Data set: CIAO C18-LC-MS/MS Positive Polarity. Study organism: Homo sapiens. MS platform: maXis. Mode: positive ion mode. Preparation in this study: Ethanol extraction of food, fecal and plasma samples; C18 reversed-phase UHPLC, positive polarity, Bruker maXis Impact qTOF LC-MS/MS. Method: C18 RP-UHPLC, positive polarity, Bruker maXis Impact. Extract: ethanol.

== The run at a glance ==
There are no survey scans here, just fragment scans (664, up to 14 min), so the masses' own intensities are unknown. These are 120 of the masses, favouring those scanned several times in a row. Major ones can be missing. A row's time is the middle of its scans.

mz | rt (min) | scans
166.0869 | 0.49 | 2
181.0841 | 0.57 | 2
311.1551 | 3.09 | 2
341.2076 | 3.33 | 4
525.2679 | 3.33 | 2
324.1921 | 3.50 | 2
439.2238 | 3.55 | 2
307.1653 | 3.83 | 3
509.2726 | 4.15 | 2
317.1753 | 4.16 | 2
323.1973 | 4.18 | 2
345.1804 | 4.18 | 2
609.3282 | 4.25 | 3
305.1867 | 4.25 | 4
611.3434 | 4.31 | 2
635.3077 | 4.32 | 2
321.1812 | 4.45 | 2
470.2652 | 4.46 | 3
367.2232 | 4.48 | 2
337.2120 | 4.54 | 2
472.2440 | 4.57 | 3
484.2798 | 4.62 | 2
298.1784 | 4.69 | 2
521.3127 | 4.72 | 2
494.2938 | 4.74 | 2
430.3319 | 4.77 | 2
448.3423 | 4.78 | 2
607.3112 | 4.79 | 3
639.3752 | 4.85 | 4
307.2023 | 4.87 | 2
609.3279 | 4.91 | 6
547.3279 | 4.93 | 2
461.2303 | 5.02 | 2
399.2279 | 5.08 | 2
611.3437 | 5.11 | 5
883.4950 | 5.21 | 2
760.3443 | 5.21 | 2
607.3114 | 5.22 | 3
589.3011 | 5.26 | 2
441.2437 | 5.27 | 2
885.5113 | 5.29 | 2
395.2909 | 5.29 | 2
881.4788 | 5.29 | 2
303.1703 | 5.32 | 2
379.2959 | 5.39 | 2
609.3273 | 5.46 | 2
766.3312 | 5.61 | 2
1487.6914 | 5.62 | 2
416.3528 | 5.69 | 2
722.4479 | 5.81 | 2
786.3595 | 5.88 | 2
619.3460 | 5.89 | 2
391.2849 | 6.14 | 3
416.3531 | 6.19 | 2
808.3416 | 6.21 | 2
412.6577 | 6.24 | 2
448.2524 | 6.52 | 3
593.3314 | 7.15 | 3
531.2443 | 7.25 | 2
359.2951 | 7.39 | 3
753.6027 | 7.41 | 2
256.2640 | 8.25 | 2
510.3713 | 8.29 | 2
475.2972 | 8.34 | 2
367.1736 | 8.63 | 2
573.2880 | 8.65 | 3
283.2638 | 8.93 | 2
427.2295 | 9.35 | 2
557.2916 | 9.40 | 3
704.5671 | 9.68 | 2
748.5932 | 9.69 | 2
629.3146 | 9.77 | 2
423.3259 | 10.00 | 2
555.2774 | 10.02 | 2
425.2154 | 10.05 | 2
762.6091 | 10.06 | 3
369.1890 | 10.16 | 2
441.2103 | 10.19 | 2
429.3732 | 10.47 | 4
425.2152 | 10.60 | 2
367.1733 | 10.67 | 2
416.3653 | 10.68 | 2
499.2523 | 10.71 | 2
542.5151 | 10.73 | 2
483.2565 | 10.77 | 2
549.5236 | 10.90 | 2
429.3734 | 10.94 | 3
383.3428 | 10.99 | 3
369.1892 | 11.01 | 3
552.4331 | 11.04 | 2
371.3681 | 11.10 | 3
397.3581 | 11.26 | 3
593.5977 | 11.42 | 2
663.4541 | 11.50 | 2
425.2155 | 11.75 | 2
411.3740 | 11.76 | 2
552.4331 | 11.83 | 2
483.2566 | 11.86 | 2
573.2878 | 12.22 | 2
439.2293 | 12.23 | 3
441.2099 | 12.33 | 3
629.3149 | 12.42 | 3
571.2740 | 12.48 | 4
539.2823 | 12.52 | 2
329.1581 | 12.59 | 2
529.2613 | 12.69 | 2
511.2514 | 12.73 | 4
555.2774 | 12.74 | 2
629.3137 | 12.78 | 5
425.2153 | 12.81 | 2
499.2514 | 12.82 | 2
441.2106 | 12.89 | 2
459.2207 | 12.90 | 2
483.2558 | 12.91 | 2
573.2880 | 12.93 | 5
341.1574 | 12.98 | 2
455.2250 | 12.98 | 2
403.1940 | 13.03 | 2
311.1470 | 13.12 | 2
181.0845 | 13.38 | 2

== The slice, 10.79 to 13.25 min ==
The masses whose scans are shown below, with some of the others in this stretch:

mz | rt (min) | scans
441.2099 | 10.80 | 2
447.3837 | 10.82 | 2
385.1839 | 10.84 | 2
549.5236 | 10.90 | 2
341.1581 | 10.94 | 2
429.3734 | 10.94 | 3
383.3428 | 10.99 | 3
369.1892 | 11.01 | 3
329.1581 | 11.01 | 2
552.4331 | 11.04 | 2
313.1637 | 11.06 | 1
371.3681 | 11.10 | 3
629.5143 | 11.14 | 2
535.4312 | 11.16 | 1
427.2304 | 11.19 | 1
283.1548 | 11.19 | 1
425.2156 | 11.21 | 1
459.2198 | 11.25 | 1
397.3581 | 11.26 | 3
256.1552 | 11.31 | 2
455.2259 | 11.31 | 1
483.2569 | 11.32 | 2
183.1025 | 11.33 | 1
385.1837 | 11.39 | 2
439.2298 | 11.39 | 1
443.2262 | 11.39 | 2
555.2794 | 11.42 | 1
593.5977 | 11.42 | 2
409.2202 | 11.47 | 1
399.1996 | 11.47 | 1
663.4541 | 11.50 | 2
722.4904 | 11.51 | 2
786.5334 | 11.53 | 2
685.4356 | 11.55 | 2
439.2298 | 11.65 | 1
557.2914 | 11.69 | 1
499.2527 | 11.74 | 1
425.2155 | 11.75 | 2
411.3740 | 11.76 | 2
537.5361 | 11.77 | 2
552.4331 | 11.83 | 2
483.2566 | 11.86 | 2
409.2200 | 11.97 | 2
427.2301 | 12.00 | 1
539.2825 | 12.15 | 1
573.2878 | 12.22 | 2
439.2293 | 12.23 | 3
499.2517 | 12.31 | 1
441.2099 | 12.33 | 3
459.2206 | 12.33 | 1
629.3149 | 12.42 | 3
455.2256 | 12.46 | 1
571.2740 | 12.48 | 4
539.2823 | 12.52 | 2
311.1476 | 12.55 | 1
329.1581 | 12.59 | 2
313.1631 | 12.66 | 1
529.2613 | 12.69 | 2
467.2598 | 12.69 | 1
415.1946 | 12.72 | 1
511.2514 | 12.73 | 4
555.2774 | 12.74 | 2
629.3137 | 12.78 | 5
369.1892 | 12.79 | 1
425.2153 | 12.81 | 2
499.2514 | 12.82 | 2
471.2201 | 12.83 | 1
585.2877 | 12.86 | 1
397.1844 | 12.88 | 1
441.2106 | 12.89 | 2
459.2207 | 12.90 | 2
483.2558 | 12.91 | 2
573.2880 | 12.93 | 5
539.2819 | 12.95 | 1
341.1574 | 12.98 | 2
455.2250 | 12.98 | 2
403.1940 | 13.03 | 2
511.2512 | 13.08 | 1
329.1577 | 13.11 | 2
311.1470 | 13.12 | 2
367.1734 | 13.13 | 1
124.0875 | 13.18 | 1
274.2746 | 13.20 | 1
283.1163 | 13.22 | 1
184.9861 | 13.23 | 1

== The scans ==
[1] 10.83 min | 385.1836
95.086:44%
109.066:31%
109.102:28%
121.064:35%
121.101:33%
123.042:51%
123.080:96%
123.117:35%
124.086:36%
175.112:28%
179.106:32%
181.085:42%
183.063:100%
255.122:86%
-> Tentative formulas, best first: C17H30NaO8+ 0.17. Fragments with one fitting formula: 123.117 C9H15+, 121.101 C9H13+, 109.102 C8H13+, 109.066 C7H9O+, 95.086 C7H11+.

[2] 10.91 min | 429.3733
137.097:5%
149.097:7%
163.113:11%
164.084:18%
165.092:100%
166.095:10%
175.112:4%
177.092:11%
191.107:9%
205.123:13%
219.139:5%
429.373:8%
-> Assigned ions: 205.123 C13H17O2+, 177.092 C11H13O2+, 165.092 C10H13O2+. Ion C29H49O2+, likely [M+H]+ of C29H48O2; structure open.

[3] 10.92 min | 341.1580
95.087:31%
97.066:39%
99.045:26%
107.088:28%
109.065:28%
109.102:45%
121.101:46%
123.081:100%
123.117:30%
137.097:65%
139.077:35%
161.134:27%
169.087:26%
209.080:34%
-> Tentative composition C15H26NaO7+. This ion alone may not settle the call.

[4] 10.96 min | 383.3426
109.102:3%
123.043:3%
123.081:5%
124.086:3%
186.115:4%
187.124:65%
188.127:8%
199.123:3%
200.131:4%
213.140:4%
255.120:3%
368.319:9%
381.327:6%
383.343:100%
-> Assigned product ions: 199.123 C13H15N2+, 187.124 C12H15N2+, 109.102 C8H13+. Tentative composition C26H43N2+.

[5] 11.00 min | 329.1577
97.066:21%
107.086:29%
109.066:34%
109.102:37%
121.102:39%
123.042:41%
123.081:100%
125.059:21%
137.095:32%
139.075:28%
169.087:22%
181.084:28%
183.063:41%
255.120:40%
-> Tentative formulas, best first: C14H26NaO7+ 0.09. Fragments with one fitting formula: 121.102 C9H13+, 107.086 C8H11+, 97.066 C6H9O+.

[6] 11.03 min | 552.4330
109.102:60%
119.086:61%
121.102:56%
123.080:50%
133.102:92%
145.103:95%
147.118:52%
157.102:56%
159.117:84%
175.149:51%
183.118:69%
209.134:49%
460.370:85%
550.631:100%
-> Fragments with one fitting formula: 159.117 C12H15+, 133.102 C10H13+, 121.102 C9H13+, 119.086 C9H11+, 109.102 C8H13+.

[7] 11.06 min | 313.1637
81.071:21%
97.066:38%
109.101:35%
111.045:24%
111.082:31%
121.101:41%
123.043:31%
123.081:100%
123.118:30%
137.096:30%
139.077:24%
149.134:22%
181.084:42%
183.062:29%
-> Fragments with one fitting formula: 121.101 C9H13+, 111.045 C6H7O2+, 109.101 C8H13+.

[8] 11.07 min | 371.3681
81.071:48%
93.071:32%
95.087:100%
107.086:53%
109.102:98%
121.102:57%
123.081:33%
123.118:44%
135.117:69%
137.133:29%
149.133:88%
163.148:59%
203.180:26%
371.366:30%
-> Assigned ions: 163.148 C12H19+, 149.133 C11H17+, 135.117 C10H15+, 109.102 C8H13+. The ion is C27H47+. Likely class: Steroids and steroid derivatives.

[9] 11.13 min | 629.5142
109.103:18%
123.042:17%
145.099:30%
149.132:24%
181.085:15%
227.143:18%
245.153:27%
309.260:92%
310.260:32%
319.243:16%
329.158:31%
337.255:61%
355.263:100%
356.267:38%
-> Fragments with one fitting formula: 149.132 C11H17+.

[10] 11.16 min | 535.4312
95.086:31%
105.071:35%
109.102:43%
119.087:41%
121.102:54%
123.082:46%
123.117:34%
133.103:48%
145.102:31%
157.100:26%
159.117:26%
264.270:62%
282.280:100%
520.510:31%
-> Tentative formulas, best first: C28H59N2O7+ 0.11. Fragments with one fitting formula: 145.102 C11H13+, 123.117 C9H15+, 121.102 C9H13+, 105.071 C8H9+, 95.086 C7H11+.

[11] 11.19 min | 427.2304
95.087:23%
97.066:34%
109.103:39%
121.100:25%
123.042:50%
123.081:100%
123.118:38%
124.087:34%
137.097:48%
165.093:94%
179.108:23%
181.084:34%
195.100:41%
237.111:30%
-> Tentative composition C20H36NaO8+. This spectrum alone may not be enough to confirm it.

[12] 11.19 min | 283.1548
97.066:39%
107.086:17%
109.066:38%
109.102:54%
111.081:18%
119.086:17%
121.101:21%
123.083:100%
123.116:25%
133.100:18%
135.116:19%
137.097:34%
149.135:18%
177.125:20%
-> Tentative composition C15H23O5+. This scan alone may not settle the call.

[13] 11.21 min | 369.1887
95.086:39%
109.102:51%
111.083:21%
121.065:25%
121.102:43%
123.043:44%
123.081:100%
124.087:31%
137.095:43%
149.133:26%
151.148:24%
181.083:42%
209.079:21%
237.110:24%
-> Tentative composition C17H30NaO7+. This ion alone may not settle the call.

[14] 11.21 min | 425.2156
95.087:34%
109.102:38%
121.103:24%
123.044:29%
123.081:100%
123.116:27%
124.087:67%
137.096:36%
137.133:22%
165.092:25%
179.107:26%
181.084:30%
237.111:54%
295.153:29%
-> Ion C20H34NaO8+, likely [M+Na]+ of C20H34O8; structure open. This scan alone may not settle the call.

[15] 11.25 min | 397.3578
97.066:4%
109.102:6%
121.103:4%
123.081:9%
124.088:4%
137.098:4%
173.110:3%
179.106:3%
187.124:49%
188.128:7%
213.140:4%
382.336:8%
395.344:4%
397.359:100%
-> Peaks explained: 213.140 C14H17N2+, 187.124 C12H15N2+, 109.102 C8H13+. Tentative composition C27H45N2+.

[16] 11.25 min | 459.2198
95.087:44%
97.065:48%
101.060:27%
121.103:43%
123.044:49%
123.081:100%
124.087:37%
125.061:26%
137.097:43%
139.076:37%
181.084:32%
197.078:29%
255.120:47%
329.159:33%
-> Fragments with one fitting formula: 137.097 C9H13O+, 125.061 C7H9O2+, 97.065 C6H9O+.

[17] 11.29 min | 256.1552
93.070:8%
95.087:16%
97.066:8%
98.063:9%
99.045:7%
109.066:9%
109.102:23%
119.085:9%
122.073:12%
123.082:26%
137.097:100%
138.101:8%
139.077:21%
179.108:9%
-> Tentative composition C13H22NO4+. This ion alone may not settle the call.

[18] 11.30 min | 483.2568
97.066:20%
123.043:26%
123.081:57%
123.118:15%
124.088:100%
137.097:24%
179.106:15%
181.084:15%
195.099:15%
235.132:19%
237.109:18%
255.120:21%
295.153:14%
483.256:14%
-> Tentative formulas, best first: C23H40NaO9+ 0.14. Fragments with one fitting formula: 137.097 C9H13O+, 97.066 C6H9O+.

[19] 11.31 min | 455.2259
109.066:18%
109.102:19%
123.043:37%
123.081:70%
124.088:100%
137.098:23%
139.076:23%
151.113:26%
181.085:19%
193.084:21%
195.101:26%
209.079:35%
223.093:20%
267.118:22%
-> Unknown.

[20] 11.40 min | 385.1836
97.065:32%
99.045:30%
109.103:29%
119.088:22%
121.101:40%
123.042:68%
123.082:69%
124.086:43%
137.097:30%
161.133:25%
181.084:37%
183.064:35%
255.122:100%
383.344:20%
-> Fragments with one fitting formula: 161.133 C12H17+, 137.097 C9H13O+, 121.101 C9H13+, 99.045 C5H7O2+.

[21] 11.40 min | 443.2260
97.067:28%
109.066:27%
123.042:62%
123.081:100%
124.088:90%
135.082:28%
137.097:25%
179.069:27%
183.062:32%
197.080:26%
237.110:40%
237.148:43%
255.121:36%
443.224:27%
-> No confident match or formula.

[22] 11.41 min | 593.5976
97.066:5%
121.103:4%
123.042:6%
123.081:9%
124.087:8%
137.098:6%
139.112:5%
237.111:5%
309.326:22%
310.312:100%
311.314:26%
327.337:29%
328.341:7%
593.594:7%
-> Fragments: 327.337 C20H43N2O+, 310.312 C20H40NO+, 309.326 C20H41N2+. [M+H]+ of C38H76N2O2; probably CCCCCCCCCCCCCCCCCC(=O)NCCNC(=O)CCCCCCCCCCCCCCCCC or a near isomer.

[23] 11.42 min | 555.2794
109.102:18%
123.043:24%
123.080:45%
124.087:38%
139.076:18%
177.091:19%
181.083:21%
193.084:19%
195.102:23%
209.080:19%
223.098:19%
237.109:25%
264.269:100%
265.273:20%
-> Fragments with one fitting formula: 109.102 C8H13+.

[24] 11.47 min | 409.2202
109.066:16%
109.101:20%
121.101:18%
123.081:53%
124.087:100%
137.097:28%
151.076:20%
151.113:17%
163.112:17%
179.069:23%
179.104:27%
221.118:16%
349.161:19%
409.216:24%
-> Tentative formulas, best first: C20H34NaO7+ 0.14. Fragments with one fitting formula: 151.076 C9H11O2+, 137.097 C9H13O+, 121.101 C9H13+, 109.101 C8H13+.

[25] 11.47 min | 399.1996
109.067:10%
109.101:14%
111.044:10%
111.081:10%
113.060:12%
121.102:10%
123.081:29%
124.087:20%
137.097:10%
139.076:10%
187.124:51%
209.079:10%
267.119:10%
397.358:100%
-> Fragments with one fitting formula: 137.097 C9H13O+, 121.102 C9H13+, 113.060 C6H9O2+, 109.101 C8H13+.

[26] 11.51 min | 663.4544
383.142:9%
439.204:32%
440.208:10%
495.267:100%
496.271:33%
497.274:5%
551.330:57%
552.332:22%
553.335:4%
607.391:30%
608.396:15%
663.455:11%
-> Assigned ions: 551.330 C34H48O4P+, 495.267 C30H40O4P+. Putatively Tris(2,4-di-tert-butylphenyl)phosphate (C42H63O4P, [M+H]+): CC(C)(C)c1ccc(OP(=O)(Oc2ccc(C(C)(C)C)cc2C(C)(C)C)Oc2ccc(C(C)(C)C)cc2C(C)(C)C)c(C(C)(C)C)c1

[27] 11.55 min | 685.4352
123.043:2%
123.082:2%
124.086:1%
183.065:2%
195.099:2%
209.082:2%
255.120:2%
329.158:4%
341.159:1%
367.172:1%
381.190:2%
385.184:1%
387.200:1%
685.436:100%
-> Comes out with scan 26, and together they fit one molecule, C42H63O4P, as [M+H]+ there and [M+Na]+ here. From this scan alone: No confident match or formula.

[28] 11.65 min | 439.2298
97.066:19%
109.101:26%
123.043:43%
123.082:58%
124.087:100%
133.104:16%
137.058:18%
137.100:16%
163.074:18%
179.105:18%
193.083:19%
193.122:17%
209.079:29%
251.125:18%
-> Fragments with one fitting formula: 109.101 C8H13+, 97.066 C6H9O+.

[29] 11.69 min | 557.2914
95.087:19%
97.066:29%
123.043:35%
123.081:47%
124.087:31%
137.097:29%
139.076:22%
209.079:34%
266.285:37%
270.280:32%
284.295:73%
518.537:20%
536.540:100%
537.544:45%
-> Fragments with one fitting formula: 137.097 C9H13O+.

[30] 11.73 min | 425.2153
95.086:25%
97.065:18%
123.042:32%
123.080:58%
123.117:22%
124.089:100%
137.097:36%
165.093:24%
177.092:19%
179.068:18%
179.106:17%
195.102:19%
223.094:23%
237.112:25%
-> Ion C20H34NaO8+, likely [M+Na]+ of C20H34O8; structure open. This scan alone may not settle the call.

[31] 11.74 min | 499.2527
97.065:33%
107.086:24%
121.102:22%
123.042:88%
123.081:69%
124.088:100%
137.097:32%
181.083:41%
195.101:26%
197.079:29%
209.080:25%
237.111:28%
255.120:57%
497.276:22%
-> Assigned product ions: 195.101 C11H15O3+, 181.083 C8H14NaO3+, 137.097 C9H13O+, 97.065 C6H9O+. Tentative composition C23H40NaO10+.

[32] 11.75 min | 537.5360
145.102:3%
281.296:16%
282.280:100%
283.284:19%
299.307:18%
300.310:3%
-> Assigned ions: 299.307 C18H39N2O+, 282.280 C18H36NO+, 281.296 C18H37N2+. [M+H]+ of C34H68N2O2; a weak lead is N-[2-(hexadecanoylamino)ethyl]hexadecanamide, CCCCCCCCCCCCCCCC(=O)NCCNC(=O)CCCCCCCCCCCCCCC or something close to it.

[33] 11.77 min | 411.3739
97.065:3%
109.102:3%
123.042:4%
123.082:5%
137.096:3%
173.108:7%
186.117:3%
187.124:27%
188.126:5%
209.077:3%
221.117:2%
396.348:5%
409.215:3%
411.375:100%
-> Peaks explained: 187.124 C12H15N2+, 173.108 C11H13N2+. Tentative composition C28H47N2+.

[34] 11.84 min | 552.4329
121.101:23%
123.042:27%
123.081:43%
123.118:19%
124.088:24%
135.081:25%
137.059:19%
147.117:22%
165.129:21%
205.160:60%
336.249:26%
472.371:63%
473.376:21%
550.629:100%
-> Fragments with one fitting formula: 147.117 C11H15+, 135.081 C9H11O+, 123.118 C9H15+, 121.101 C9H13+.

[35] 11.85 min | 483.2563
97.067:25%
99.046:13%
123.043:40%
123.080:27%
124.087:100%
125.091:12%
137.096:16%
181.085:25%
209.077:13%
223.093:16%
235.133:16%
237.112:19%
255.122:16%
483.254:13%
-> Unknown.

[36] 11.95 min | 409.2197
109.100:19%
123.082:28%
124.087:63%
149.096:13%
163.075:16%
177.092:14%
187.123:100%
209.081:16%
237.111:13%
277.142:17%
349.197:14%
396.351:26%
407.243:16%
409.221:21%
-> Tentative composition C20H34NaO7+. This spectrum alone may not be enough to confirm it.

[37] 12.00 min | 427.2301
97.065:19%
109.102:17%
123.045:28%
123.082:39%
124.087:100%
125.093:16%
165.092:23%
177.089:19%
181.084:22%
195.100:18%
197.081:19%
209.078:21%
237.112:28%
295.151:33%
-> Fragments with one fitting formula: 109.102 C8H13+.

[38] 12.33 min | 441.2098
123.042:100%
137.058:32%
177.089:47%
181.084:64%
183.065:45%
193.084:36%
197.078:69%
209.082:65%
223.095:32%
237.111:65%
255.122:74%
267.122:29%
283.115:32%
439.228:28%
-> Ion C20H34NaO9+, likely [M+Na]+ of C20H34O9; structure open. This scan alone may not settle the call.

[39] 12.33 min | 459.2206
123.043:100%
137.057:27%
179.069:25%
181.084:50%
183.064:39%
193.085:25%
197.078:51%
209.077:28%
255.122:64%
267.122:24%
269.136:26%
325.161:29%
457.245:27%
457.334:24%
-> Not annotated.

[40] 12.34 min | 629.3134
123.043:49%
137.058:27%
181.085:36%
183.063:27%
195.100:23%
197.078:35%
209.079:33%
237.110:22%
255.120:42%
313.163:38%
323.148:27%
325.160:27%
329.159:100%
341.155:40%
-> Tentative formulas, best first: C29H50NaO13+ 0.13.

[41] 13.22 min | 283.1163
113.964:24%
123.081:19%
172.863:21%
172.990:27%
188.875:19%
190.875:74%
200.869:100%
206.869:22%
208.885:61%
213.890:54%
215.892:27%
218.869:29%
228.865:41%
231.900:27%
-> Unknown.

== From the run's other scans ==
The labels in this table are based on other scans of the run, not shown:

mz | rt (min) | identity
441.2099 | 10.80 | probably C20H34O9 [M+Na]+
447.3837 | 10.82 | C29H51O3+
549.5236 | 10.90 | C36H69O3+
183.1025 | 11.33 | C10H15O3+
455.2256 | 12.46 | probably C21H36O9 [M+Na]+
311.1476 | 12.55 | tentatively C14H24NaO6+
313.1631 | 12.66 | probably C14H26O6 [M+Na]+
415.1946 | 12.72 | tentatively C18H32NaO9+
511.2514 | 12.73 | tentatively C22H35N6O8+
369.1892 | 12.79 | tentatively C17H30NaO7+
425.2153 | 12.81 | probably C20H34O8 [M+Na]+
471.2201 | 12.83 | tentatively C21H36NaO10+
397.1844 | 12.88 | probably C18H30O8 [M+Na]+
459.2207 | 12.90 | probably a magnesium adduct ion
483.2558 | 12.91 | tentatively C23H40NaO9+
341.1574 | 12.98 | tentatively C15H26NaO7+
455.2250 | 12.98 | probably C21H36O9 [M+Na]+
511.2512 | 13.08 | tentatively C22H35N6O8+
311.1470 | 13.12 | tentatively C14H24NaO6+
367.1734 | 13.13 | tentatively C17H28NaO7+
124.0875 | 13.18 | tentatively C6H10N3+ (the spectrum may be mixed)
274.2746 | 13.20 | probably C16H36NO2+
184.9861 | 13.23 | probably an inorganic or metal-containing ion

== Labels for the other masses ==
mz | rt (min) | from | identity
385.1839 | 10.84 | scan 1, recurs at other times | unknown (perhaps background, or a peak's tail)
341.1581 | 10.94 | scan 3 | tentatively C15H26NaO7+
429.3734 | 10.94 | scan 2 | probably C29H48O2 [M+H]+
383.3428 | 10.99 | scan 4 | tentatively C26H43N2+
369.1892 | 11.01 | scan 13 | tentatively C17H30NaO7+
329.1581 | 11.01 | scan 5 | unknown
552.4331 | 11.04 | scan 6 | unknown
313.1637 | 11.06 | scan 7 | unknown
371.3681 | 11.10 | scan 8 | C27H47+
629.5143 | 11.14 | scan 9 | unknown
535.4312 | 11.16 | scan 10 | unknown
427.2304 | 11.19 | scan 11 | tentatively C20H36NaO8+
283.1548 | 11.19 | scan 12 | tentatively C15H23O5+
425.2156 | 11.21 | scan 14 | probably C20H34O8 [M+Na]+
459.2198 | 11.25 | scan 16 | unknown
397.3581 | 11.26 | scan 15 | tentatively C27H45N2+
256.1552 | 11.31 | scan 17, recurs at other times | tentatively C13H22NO4+ (perhaps background, or a peak's tail)
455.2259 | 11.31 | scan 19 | unknown
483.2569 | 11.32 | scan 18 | unknown
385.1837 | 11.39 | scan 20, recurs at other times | unknown (perhaps background, or a peak's tail)
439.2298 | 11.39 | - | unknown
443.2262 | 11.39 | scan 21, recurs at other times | unknown (perhaps background, or a peak's tail)
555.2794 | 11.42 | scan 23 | unknown
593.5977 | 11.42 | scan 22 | likely CCCCCCCCCCCCCCCCCC(=O)NCCNC(=O)CCCCCCCCCCCCCCCCC or an isomer, C38H76N2O2 [M+H]+, usually a lab contaminant
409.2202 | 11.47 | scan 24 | unknown
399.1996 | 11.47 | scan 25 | unknown
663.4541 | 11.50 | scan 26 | putatively Tris(2,4-di-tert-butylphenyl)phosphate, C42H63O4P [M+H]+, usually a lab contaminant
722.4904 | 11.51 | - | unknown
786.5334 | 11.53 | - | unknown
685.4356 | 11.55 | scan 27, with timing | probably [M+Na]+ of the molecule that gives 663.4541 (putatively Tris(2,4-di-tert-butylphenyl)phosphate), usually a lab contaminant
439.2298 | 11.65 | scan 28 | unknown
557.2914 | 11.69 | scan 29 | unknown
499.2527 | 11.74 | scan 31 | tentatively C23H40NaO10+
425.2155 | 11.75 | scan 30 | probably C20H34O8 [M+Na]+
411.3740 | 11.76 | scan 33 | tentatively C28H47N2+
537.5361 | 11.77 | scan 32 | tentatively N-[2-(hexadecanoylamino)ethyl]hexadecanamide or an isomer, C34H68N2O2 [M+H]+, usually a lab contaminant
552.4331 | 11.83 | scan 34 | unknown
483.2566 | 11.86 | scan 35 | unknown
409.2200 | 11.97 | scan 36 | tentatively C20H34NaO7+
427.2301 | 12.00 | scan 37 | unknown
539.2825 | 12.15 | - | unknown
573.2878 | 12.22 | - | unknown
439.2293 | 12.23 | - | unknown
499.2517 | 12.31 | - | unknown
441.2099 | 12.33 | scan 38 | probably C20H34O9 [M+Na]+
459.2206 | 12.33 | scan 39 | unknown
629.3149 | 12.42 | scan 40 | unknown
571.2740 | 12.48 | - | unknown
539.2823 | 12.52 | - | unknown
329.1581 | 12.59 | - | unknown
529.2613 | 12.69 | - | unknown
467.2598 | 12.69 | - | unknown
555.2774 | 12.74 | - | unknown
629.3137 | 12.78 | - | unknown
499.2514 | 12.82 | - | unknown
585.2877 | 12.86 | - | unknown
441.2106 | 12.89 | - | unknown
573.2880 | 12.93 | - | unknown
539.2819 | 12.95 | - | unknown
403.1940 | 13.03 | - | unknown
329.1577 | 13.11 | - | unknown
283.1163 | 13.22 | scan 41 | unknown

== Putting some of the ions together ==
- At 11.50 min, 2 masses probably come from one molecule, putatively Tris(2,4-di-tert-butylphenyl)phosphate (C42H63O4P), usually a lab contaminant: 663.4541 [M+H]+ and 685.4356 [M+Na]+.